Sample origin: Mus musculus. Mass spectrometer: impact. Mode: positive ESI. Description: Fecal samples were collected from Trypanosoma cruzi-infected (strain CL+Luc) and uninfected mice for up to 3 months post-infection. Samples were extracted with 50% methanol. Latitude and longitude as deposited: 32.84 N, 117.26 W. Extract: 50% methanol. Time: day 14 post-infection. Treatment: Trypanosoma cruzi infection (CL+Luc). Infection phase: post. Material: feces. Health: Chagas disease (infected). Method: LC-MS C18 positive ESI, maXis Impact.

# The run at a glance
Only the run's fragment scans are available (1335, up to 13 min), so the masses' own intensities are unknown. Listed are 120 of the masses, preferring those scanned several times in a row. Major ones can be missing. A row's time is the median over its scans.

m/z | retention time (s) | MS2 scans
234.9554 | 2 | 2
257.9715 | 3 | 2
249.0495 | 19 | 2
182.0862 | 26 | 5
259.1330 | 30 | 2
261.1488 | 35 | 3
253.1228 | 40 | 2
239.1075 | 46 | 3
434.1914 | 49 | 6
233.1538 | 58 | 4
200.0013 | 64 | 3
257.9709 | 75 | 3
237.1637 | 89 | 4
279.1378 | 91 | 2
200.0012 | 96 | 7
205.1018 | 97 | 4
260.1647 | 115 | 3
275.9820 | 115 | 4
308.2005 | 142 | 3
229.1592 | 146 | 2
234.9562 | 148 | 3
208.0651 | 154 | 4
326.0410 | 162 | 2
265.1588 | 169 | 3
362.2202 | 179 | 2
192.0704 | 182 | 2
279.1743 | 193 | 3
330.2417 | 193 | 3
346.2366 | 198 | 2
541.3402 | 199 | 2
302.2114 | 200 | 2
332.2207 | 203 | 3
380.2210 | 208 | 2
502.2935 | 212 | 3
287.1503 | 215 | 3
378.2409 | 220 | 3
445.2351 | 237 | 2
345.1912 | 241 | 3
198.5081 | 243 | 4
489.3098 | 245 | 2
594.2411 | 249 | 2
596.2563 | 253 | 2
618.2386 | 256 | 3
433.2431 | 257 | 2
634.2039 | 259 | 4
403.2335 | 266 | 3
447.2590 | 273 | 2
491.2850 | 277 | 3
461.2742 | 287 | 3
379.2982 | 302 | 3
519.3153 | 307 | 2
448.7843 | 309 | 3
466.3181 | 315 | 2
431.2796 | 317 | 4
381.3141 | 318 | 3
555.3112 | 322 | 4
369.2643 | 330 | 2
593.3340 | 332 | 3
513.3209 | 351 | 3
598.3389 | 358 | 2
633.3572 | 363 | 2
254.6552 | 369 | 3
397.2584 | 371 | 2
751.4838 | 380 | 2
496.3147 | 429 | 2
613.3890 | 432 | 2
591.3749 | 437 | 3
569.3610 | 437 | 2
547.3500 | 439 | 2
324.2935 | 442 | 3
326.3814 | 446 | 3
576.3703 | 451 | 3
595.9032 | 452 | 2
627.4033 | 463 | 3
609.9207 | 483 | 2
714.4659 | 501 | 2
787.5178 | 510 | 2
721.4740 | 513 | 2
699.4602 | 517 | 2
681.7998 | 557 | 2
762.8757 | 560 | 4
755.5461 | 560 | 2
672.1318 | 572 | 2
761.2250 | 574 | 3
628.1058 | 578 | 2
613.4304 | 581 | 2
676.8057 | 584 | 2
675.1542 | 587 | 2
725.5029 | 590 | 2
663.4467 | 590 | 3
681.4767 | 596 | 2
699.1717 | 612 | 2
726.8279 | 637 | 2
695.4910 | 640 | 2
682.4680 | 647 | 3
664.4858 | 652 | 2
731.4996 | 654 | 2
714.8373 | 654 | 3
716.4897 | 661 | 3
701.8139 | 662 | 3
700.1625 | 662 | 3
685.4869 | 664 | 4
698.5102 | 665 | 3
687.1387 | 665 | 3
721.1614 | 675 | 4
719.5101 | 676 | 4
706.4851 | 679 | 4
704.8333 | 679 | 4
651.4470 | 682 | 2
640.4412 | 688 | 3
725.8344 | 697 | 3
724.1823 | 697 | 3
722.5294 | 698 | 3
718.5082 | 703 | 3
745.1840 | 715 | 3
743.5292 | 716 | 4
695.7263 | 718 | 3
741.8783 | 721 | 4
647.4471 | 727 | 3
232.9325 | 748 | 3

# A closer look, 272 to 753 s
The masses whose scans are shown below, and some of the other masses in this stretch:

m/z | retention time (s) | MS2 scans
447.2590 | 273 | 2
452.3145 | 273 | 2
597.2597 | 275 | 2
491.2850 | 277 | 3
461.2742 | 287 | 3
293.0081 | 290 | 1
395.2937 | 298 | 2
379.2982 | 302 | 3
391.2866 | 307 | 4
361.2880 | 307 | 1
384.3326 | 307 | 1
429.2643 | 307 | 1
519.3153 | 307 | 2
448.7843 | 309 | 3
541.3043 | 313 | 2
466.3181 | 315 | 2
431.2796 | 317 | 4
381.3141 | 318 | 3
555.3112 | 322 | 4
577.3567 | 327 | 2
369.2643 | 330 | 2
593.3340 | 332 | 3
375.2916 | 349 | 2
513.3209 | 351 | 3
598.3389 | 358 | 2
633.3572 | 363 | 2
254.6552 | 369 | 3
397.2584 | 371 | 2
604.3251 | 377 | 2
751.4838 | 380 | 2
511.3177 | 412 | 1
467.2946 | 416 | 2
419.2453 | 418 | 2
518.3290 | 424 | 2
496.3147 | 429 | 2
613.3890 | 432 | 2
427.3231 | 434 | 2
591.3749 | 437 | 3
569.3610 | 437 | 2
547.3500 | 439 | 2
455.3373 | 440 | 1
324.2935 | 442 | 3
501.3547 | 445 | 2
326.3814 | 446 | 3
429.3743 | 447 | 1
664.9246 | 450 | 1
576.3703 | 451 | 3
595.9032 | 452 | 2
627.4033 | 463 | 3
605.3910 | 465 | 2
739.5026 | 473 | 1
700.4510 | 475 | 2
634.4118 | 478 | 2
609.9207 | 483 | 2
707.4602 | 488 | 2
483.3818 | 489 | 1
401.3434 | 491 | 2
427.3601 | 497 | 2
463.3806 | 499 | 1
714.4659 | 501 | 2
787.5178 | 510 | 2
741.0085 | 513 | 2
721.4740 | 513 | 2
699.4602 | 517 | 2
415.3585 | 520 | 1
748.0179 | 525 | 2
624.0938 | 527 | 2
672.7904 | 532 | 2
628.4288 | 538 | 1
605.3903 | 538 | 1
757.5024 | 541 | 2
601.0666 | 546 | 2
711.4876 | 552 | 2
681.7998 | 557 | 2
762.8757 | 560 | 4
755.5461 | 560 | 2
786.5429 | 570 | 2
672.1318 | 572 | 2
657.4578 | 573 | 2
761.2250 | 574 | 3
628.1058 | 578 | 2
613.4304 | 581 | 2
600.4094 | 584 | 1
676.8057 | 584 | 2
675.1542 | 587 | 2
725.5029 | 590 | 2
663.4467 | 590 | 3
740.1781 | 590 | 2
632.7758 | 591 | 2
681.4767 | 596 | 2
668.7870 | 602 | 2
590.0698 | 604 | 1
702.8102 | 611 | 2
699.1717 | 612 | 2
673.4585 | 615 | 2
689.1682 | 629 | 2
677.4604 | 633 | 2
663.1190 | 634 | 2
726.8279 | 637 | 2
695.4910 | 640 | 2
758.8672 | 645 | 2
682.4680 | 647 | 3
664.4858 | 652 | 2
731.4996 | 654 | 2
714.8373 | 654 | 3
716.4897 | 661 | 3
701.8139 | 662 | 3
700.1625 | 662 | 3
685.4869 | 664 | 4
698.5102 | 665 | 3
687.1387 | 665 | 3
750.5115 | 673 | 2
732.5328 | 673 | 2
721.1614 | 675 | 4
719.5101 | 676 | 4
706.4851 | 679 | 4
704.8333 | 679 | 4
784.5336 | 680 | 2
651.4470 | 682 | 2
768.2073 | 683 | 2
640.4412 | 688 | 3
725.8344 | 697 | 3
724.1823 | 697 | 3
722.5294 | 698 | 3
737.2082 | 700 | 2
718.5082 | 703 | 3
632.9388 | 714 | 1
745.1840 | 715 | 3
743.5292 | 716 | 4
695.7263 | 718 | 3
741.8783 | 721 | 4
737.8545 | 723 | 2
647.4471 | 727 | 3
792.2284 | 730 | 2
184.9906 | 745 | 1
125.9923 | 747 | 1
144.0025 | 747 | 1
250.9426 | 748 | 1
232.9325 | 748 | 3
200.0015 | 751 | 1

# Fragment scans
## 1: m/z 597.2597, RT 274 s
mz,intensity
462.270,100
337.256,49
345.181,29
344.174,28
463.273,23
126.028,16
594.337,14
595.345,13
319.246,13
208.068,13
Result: Tentative composition C27H46KN2O8S+.
Possible structures for C27H46N2O8S [M+K]+ (probability):
- CC(CCC(=O)NCCS(=O)(=O)O)C1CCC2C3C(O)CC4CC(OC(N)=O)CCC4(C)C3CC(O)C12C (in silico), p=0.17
- something else, p=0.83

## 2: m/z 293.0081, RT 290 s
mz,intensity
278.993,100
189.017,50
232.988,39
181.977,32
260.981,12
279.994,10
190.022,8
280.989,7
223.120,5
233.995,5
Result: Precursor loses CH4O to 260.981, C2H4O2 to 232.988. Ranked ion formulas (unconfirmed): C8H9N2O8S+, score 0.28. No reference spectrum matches.

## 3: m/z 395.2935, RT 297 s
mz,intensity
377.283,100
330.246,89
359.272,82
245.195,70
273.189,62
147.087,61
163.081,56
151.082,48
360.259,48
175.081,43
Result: Precursor loses H2O to 377.283, H2O + NH3 to 360.259, 2 H2O to 359.272. Tentative composition C22H39N2O4+. A better scan would help confirm this. Much of the strong signal is not assigned to this ion.

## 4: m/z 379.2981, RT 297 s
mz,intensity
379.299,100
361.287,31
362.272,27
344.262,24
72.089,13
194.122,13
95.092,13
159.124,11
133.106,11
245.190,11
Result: Precursor loses NH3 to 362.272, H2O to 361.287, H2O + NH3 to 344.262. Tentative composition C22H39N2O3+.

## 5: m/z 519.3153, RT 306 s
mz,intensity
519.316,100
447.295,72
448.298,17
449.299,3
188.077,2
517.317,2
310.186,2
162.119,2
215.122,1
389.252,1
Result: Likely formula C24H48O10 ([M+Na]+, ion C24H48NaO10+). A better scan would help confirm this.
Possible structures for C24H48O10 [M+Na]+ (probability):
- CC(O)COC(C)COC(C)COC(C)COC(C)COC(C)COC(C)COCCC(=O)O, p=0.16
- CC(O)COC(C)COC(C)COC(C)COC(C)COC(C)COC(C)COC(C)C(=O)O (in silico), p=0.03
- something else, p=0.81

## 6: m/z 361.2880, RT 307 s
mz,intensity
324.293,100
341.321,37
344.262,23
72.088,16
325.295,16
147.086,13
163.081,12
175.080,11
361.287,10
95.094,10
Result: Precursor loses NH3 to 344.262. Tentative composition C22H37N2O2+. A better scan would help confirm this. Much of the strong signal is not assigned to this ion.

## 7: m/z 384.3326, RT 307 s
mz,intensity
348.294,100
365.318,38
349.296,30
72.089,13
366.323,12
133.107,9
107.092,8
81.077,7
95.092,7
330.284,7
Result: Formula: undetermined. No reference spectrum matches.

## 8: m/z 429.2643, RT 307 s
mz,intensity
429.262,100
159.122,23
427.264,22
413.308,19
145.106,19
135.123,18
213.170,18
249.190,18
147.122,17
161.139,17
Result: Tentative composition C24H38NaO5+. Much of the strong signal is not assigned to this ion.

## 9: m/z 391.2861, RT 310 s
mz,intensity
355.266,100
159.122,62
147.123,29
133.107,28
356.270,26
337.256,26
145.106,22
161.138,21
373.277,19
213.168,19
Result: Precursor loses H2O to 373.277, 2 H2O to 355.266, 3 H2O to 337.256. Ion formula C24H39O4+; adduct and structure open. A better scan would help confirm this. Much of the strong signal is not assigned to this ion.

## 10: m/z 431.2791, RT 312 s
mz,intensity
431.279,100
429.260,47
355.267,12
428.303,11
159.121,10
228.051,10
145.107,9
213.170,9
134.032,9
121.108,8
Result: Ion formula C24H40NaO5+; adduct and structure open. A better scan would help confirm this.

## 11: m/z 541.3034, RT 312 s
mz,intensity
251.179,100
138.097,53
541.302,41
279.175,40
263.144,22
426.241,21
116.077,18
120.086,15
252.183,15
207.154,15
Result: Peaks explained: 426.241 C24H32N3O4+, 279.175 C20H23O+, 263.144 C19H19O+. Tentative composition C29H41N4O6+.

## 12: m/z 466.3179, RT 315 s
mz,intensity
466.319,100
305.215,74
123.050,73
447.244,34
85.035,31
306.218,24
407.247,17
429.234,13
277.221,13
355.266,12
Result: Precursor loses C3H9N to 407.247. Fragment formulas: 407.247 C23H35O6+, 355.266 C24H35O2+, 305.215 C19H29O3+. Ion formula C26H44NO6+; adduct and structure open.

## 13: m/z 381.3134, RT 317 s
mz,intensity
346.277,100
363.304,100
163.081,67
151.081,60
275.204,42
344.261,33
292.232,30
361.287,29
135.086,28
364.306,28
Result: Precursor loses H2O to 363.304, H2O + NH3 to 346.277. Fragment formulas: 363.304 C22H39N2O2+, 346.277 C22H36NO2+. Tentative composition C22H41N2O3+. Much of the strong signal is not assigned to this ion.

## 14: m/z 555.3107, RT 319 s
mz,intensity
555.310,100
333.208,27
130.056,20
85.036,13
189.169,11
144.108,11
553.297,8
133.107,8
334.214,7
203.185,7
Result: Formula: undetermined. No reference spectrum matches.

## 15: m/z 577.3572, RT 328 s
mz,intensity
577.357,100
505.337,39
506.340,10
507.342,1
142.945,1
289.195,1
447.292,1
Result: Likely formula C27H54O11 ([M+Na]+, ion C27H54NaO11+). This ion alone may not settle the call.

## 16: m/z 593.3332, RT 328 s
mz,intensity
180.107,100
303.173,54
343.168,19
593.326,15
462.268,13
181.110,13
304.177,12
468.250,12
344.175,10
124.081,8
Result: Appears at about the same time as scan 15, and the two masses fit one molecule, C27H54O11, as [M+Na]+ there and [M+K]+ here. From this scan alone: Ion formula C33H45N4O6+; adduct and structure open.

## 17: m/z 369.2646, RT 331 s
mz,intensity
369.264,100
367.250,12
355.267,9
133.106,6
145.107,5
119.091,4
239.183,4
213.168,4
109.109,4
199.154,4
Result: Tentative composition C21H37O5+. This ion alone may not settle the call.

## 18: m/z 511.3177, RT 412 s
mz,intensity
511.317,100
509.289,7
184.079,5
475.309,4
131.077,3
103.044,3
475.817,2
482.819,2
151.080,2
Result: Ion formula C26H49NaO6P+; adduct and structure open. This ion alone may not settle the call.

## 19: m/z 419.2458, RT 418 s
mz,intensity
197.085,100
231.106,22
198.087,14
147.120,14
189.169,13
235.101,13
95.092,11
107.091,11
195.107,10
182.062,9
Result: Tentative composition C24H35O6+. A better scan would help confirm this. Much of the strong signal is not assigned to this ion.

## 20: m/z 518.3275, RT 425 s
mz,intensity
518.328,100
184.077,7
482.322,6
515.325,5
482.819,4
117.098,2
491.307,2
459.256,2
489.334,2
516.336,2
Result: Precursor loses C3H9N to 459.256. Tentative composition C26H49NO7P+. A better scan would help confirm this.

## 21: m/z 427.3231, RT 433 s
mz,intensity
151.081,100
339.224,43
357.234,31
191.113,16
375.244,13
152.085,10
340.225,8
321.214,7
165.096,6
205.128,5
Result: Likely formula C28H42O3 ([M+H]+, ion C28H43O3+). Much of the strong signal is not assigned to this ion.

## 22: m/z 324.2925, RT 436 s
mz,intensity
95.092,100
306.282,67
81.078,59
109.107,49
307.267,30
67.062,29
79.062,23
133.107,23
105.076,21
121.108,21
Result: Precursor loses NH3 to 307.267, H2O to 306.282. Tentative composition C20H38NO2+. A better scan would help confirm this. Much of the strong signal is not assigned to this ion.

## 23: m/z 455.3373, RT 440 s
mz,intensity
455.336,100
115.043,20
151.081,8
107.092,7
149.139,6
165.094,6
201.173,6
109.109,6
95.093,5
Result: Tentative composition C24H48NaO6+. A better scan would help confirm this.

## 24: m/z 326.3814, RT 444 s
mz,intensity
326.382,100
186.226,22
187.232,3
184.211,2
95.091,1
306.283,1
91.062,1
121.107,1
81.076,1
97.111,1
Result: Tentative composition C22H48N+.

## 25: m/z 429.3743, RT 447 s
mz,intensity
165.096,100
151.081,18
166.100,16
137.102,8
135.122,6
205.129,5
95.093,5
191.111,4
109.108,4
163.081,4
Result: Tentative composition C29H49O2+. A better scan would help confirm this. Much of the strong signal is not assigned to this ion.

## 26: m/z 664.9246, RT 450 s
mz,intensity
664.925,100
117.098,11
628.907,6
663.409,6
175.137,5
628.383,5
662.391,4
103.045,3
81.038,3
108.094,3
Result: Precursor loses 2 H2O to 628.907. Formula: undetermined. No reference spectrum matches.

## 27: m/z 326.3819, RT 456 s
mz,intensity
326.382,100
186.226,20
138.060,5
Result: Ion formula C22H48N+; adduct and structure open. A better scan would help confirm this.

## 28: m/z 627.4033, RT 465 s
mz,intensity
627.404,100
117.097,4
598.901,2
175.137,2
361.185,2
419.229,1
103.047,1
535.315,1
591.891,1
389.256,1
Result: Formula: undetermined. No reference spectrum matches.

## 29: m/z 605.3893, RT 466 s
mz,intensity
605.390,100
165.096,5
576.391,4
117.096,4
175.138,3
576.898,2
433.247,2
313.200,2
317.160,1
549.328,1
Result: Precursor loses C4H8 to 549.328. Formula: undetermined. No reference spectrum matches.

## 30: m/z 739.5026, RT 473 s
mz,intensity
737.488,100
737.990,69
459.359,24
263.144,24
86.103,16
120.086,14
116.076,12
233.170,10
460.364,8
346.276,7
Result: Ion formula C42H67N4O7+; adduct and structure open. A better scan would help confirm this.

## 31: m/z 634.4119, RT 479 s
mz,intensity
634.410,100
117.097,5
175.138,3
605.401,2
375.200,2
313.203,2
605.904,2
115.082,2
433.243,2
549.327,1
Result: Formula: undetermined. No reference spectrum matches.

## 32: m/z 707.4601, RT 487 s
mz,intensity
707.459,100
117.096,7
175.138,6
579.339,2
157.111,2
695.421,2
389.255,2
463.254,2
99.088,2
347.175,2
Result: Tentative composition C34H68NaO13+. A better scan would help confirm this.

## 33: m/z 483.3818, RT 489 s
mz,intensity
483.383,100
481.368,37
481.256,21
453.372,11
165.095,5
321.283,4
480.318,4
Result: Precursor loses CH2O to 453.372. Tentative composition C30H52NaO3+. A better scan would help confirm this.

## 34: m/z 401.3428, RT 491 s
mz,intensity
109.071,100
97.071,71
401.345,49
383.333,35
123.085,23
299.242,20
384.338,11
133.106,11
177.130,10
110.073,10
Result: Precursor loses H2O to 383.333. Likely formula C27H44O2 ([M+H]+, ion C27H45O2+). Much of the strong signal is not assigned to this ion.

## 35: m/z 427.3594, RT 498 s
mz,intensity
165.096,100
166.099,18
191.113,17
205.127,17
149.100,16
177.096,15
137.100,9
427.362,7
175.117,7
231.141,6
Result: Ion formula C29H47O2+; adduct and structure open. A better scan would help confirm this. Much of the strong signal is not assigned to this ion.

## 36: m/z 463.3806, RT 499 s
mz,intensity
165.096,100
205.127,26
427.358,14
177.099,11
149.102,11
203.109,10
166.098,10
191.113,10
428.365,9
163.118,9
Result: Precursor loses 2 H2O to 427.358. Tentative composition C29H51O4+. This ion alone may not settle the call. Much of the strong signal is not assigned to this ion.

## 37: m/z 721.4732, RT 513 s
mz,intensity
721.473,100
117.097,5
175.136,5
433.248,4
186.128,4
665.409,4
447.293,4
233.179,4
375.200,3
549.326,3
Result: Precursor loses C4H8 to 665.409. Formula: undetermined. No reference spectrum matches.

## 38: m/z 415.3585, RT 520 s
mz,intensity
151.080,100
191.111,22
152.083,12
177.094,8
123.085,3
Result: Ranked ion formulas (unconfirmed): C25H51O2S+, score 0.12. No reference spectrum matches.

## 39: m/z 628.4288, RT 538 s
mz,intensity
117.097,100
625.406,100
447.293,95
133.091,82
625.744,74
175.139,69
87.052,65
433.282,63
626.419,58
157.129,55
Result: Reads as siloxane background ion. A better scan would help confirm this.

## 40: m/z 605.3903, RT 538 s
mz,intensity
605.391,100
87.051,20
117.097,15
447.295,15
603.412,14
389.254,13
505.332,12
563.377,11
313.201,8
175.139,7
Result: Precursor loses C2H2O to 563.377. Formula: undetermined. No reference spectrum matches.

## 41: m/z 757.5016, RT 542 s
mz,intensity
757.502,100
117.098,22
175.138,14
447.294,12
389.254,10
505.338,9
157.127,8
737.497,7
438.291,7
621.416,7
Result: Precursor loses HF to 737.497. Formula: undetermined. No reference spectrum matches.

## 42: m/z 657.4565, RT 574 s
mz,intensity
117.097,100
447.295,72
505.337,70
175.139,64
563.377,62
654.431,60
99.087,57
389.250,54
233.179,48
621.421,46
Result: Tentative composition C34H66NaO10+. This spectrum alone may not be enough to confirm it. Much of the strong signal is not assigned to this ion.

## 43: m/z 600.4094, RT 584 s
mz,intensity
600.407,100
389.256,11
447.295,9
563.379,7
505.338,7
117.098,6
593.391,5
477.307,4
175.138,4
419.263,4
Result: Formula: undetermined. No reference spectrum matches.

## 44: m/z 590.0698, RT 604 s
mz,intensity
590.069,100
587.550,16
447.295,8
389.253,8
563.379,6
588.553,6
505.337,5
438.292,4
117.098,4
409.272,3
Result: Reads as inorganic or metal-containing ion. A better scan would help confirm this.

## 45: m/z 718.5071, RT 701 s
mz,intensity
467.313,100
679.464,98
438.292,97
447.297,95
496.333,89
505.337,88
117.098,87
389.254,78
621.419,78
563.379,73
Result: Ranked ion formulas (unconfirmed): C38H73NO9P+, score 0.09. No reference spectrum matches.

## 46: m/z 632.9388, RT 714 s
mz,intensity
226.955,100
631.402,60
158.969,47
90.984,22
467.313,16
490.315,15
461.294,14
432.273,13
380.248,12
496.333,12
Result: Reads as inorganic or metal-containing ion. A better scan would help confirm this.

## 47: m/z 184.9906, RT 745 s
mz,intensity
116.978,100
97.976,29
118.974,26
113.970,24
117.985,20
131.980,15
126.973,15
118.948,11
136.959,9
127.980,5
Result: Reads as inorganic or metal-containing ion.

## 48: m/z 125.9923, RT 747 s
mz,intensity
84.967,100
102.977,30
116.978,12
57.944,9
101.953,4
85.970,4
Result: Reads as inorganic or metal-containing ion.

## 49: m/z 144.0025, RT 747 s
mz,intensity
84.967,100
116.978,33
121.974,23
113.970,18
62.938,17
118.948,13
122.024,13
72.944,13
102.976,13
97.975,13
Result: Reads as inorganic or metal-containing ion.

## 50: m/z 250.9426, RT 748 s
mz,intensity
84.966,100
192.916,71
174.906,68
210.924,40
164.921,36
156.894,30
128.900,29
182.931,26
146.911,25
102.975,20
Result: Reads as inorganic or metal-containing ion.

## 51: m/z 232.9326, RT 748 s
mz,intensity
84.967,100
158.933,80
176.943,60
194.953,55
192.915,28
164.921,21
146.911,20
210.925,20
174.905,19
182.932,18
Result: Reads as inorganic or metal-containing ion.

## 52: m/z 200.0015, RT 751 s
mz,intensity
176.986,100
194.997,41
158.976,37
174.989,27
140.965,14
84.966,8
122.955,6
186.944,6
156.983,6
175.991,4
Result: Reads as inorganic or metal-containing ion.

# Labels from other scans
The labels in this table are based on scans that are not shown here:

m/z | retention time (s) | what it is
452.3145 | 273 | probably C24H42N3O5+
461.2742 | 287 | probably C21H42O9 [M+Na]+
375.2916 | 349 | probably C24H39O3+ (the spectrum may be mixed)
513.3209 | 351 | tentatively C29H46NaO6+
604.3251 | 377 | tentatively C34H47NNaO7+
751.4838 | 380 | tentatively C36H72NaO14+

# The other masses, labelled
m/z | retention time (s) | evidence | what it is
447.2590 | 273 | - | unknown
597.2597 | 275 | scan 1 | tentatively C27H46KN2O8S+
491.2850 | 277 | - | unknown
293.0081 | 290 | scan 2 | unknown
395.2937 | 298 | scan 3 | tentatively C22H39N2O4+ (the spectrum may be mixed)
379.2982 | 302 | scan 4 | tentatively C22H39N2O3+
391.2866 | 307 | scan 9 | probably C24H39O4+ (the spectrum may be mixed)
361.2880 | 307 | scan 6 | tentatively C22H37N2O2+ (the spectrum may be mixed)
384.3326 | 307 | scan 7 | unknown
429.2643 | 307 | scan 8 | tentatively C24H38NaO5+ (the spectrum may be mixed)
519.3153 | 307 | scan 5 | probably C24H48O10 [M+Na]+
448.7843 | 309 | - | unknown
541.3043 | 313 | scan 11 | tentatively C29H41N4O6+
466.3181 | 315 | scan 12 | probably C26H44NO6+
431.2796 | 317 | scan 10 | probably C24H40NaO5+
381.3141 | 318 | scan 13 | tentatively C22H41N2O3+ (the spectrum may be mixed)
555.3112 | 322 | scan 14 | unknown
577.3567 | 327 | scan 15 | probably C27H54O11 [M+Na]+
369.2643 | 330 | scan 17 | tentatively C21H37O5+
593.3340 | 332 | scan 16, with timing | probably C33H45N4O6+, though it may just be [M+K]+ of the molecule that gives 577.3567 (C27H54O11)
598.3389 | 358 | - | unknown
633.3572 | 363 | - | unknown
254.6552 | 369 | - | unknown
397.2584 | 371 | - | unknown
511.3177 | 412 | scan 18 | probably C26H49NaO6P+
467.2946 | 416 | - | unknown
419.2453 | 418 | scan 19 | tentatively C24H35O6+ (the spectrum may be mixed)
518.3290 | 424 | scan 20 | tentatively C26H49NO7P+, in a PEG-type series, so probably a contaminant
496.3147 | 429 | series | likely an ethoxylated polymer, one of a series with steps of C2H4O
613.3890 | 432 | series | likely an ethoxylated polymer, one of a series with steps of C2H4O
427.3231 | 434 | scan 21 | probably C28H42O3 [M+H]+ (the spectrum may be mixed)
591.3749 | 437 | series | likely an ethoxylated polymer, one of a series with steps of C2H4O
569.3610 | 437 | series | likely an ethoxylated polymer, one of a series with steps of C2H4O
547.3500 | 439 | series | likely an ethoxylated polymer, one of a series with steps of C2H4O
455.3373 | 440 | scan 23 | tentatively C24H48NaO6+
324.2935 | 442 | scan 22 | tentatively C20H38NO2+ (the spectrum may be mixed)
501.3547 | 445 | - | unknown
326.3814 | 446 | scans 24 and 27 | tentatively C22H48N+
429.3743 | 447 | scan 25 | tentatively C29H49O2+ (the spectrum may be mixed)
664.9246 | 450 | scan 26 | unknown
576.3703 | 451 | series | likely an ethoxylated polymer, one of a series with steps of C2H4O
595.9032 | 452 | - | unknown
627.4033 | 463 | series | likely an ethoxylated polymer, one of a series with steps of C2H4O
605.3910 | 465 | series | likely an ethoxylated polymer, one of a series with steps of C2H4O
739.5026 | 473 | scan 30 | probably C42H67N4O7+
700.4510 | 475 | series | likely an ethoxylated polymer, one of a series with steps of C2H4O
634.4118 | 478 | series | likely an ethoxylated polymer, one of a series with steps of C2H4O
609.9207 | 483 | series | likely an ethoxylated polymer, one of a series with steps of C2H4O
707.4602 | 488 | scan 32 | tentatively C34H68NaO13+, in a PEG-type series, so probably a contaminant
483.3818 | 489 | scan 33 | tentatively C30H52NaO3+
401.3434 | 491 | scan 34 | probably C27H44O2 [M+H]+ (the spectrum may be mixed)
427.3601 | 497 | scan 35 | probably C29H47O2+ (the spectrum may be mixed)
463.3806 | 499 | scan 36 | tentatively C29H51O4+ (the spectrum may be mixed)
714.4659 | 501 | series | likely an ethoxylated polymer, one of a series with steps of C2H4O
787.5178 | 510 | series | likely an ethoxylated polymer, one of a series with steps of C2H4O
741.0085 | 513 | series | likely an ethoxylated polymer, one of a series with steps of C2H4O
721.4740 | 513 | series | likely an ethoxylated polymer, one of a series with steps of C2H4O
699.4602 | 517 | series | likely an ethoxylated polymer, one of a series with steps of C2H4O
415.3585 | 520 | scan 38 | unknown
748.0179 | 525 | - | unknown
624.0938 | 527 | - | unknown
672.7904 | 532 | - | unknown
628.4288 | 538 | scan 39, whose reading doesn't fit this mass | unknown
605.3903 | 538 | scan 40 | unknown
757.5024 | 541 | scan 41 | unknown
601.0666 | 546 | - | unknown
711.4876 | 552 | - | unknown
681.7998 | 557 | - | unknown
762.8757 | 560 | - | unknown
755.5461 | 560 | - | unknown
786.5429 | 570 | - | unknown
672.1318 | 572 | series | likely an ethoxylated polymer, one of a series with steps of C2H4O
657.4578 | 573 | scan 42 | tentatively C34H66NaO10+ (the spectrum may be mixed), in a PEG-type series, so probably a contaminant
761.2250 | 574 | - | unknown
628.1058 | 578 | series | likely an ethoxylated polymer, one of a series with steps of C2H4O
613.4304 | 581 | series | likely an ethoxylated polymer, one of a series with steps of C2H4O
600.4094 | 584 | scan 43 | unknown
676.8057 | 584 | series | likely an ethoxylated polymer, one of a series with steps of C2H4O
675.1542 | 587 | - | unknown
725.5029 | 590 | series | likely an ethoxylated polymer, one of a series with steps of C2H4O
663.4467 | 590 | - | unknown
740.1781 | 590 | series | likely an ethoxylated polymer, one of a series with steps of C2H4O
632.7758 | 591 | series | likely an ethoxylated polymer, one of a series with steps of C2H4O
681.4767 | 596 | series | likely an ethoxylated polymer, one of a series with steps of C2H4O
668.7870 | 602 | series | likely an ethoxylated polymer, one of a series with steps of C2H4O
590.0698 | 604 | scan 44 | probably an inorganic or metal-containing ion
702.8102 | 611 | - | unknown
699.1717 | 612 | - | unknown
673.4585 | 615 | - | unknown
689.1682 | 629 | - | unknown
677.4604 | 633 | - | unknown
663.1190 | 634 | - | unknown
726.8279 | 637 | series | likely an ethoxylated polymer, one of a series with steps of C2H4O
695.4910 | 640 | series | likely an ethoxylated polymer, one of a series with steps of C2H4O
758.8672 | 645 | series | likely an ethoxylated polymer, one of a series with steps of C2H4O
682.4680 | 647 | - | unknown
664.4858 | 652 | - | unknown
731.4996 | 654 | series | likely an ethoxylated polymer, one of a series with steps of C2H4O
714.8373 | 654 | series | likely an ethoxylated polymer, one of a series with steps of C2H4O
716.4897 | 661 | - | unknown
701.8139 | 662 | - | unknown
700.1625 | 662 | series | likely an ethoxylated polymer, one of a series with steps of C2H4O
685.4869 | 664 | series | likely an ethoxylated polymer, one of a series with steps of C2H4O
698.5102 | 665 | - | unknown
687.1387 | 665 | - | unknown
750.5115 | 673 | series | likely an ethoxylated polymer, one of a series with steps of C2H4O
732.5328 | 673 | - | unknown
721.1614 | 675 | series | likely an ethoxylated polymer, one of a series with steps of C2H4O
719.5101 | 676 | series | likely an ethoxylated polymer, one of a series with steps of C2H4O
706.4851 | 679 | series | likely an ethoxylated polymer, one of a series with steps of C2H4O
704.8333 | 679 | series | likely an ethoxylated polymer, one of a series with steps of C2H4O
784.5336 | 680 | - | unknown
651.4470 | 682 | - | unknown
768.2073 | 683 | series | likely an ethoxylated polymer, one of a series with steps of C2H4O
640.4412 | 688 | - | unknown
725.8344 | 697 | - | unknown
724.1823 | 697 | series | likely an ethoxylated polymer, one of a series with steps of C2H4O
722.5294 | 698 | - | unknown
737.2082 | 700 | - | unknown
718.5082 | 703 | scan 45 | unknown
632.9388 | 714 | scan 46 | probably an inorganic or metal-containing ion
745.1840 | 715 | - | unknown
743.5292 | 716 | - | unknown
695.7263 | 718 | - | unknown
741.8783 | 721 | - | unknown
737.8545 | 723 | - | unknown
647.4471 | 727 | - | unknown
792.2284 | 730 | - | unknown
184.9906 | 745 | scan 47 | probably an inorganic or metal-containing ion
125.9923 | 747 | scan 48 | probably an inorganic or metal-containing ion
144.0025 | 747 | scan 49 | probably an inorganic or metal-containing ion
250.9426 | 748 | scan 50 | probably an inorganic or metal-containing ion
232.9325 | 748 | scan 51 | probably an inorganic or metal-containing ion
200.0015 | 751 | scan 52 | probably an inorganic or metal-containing ion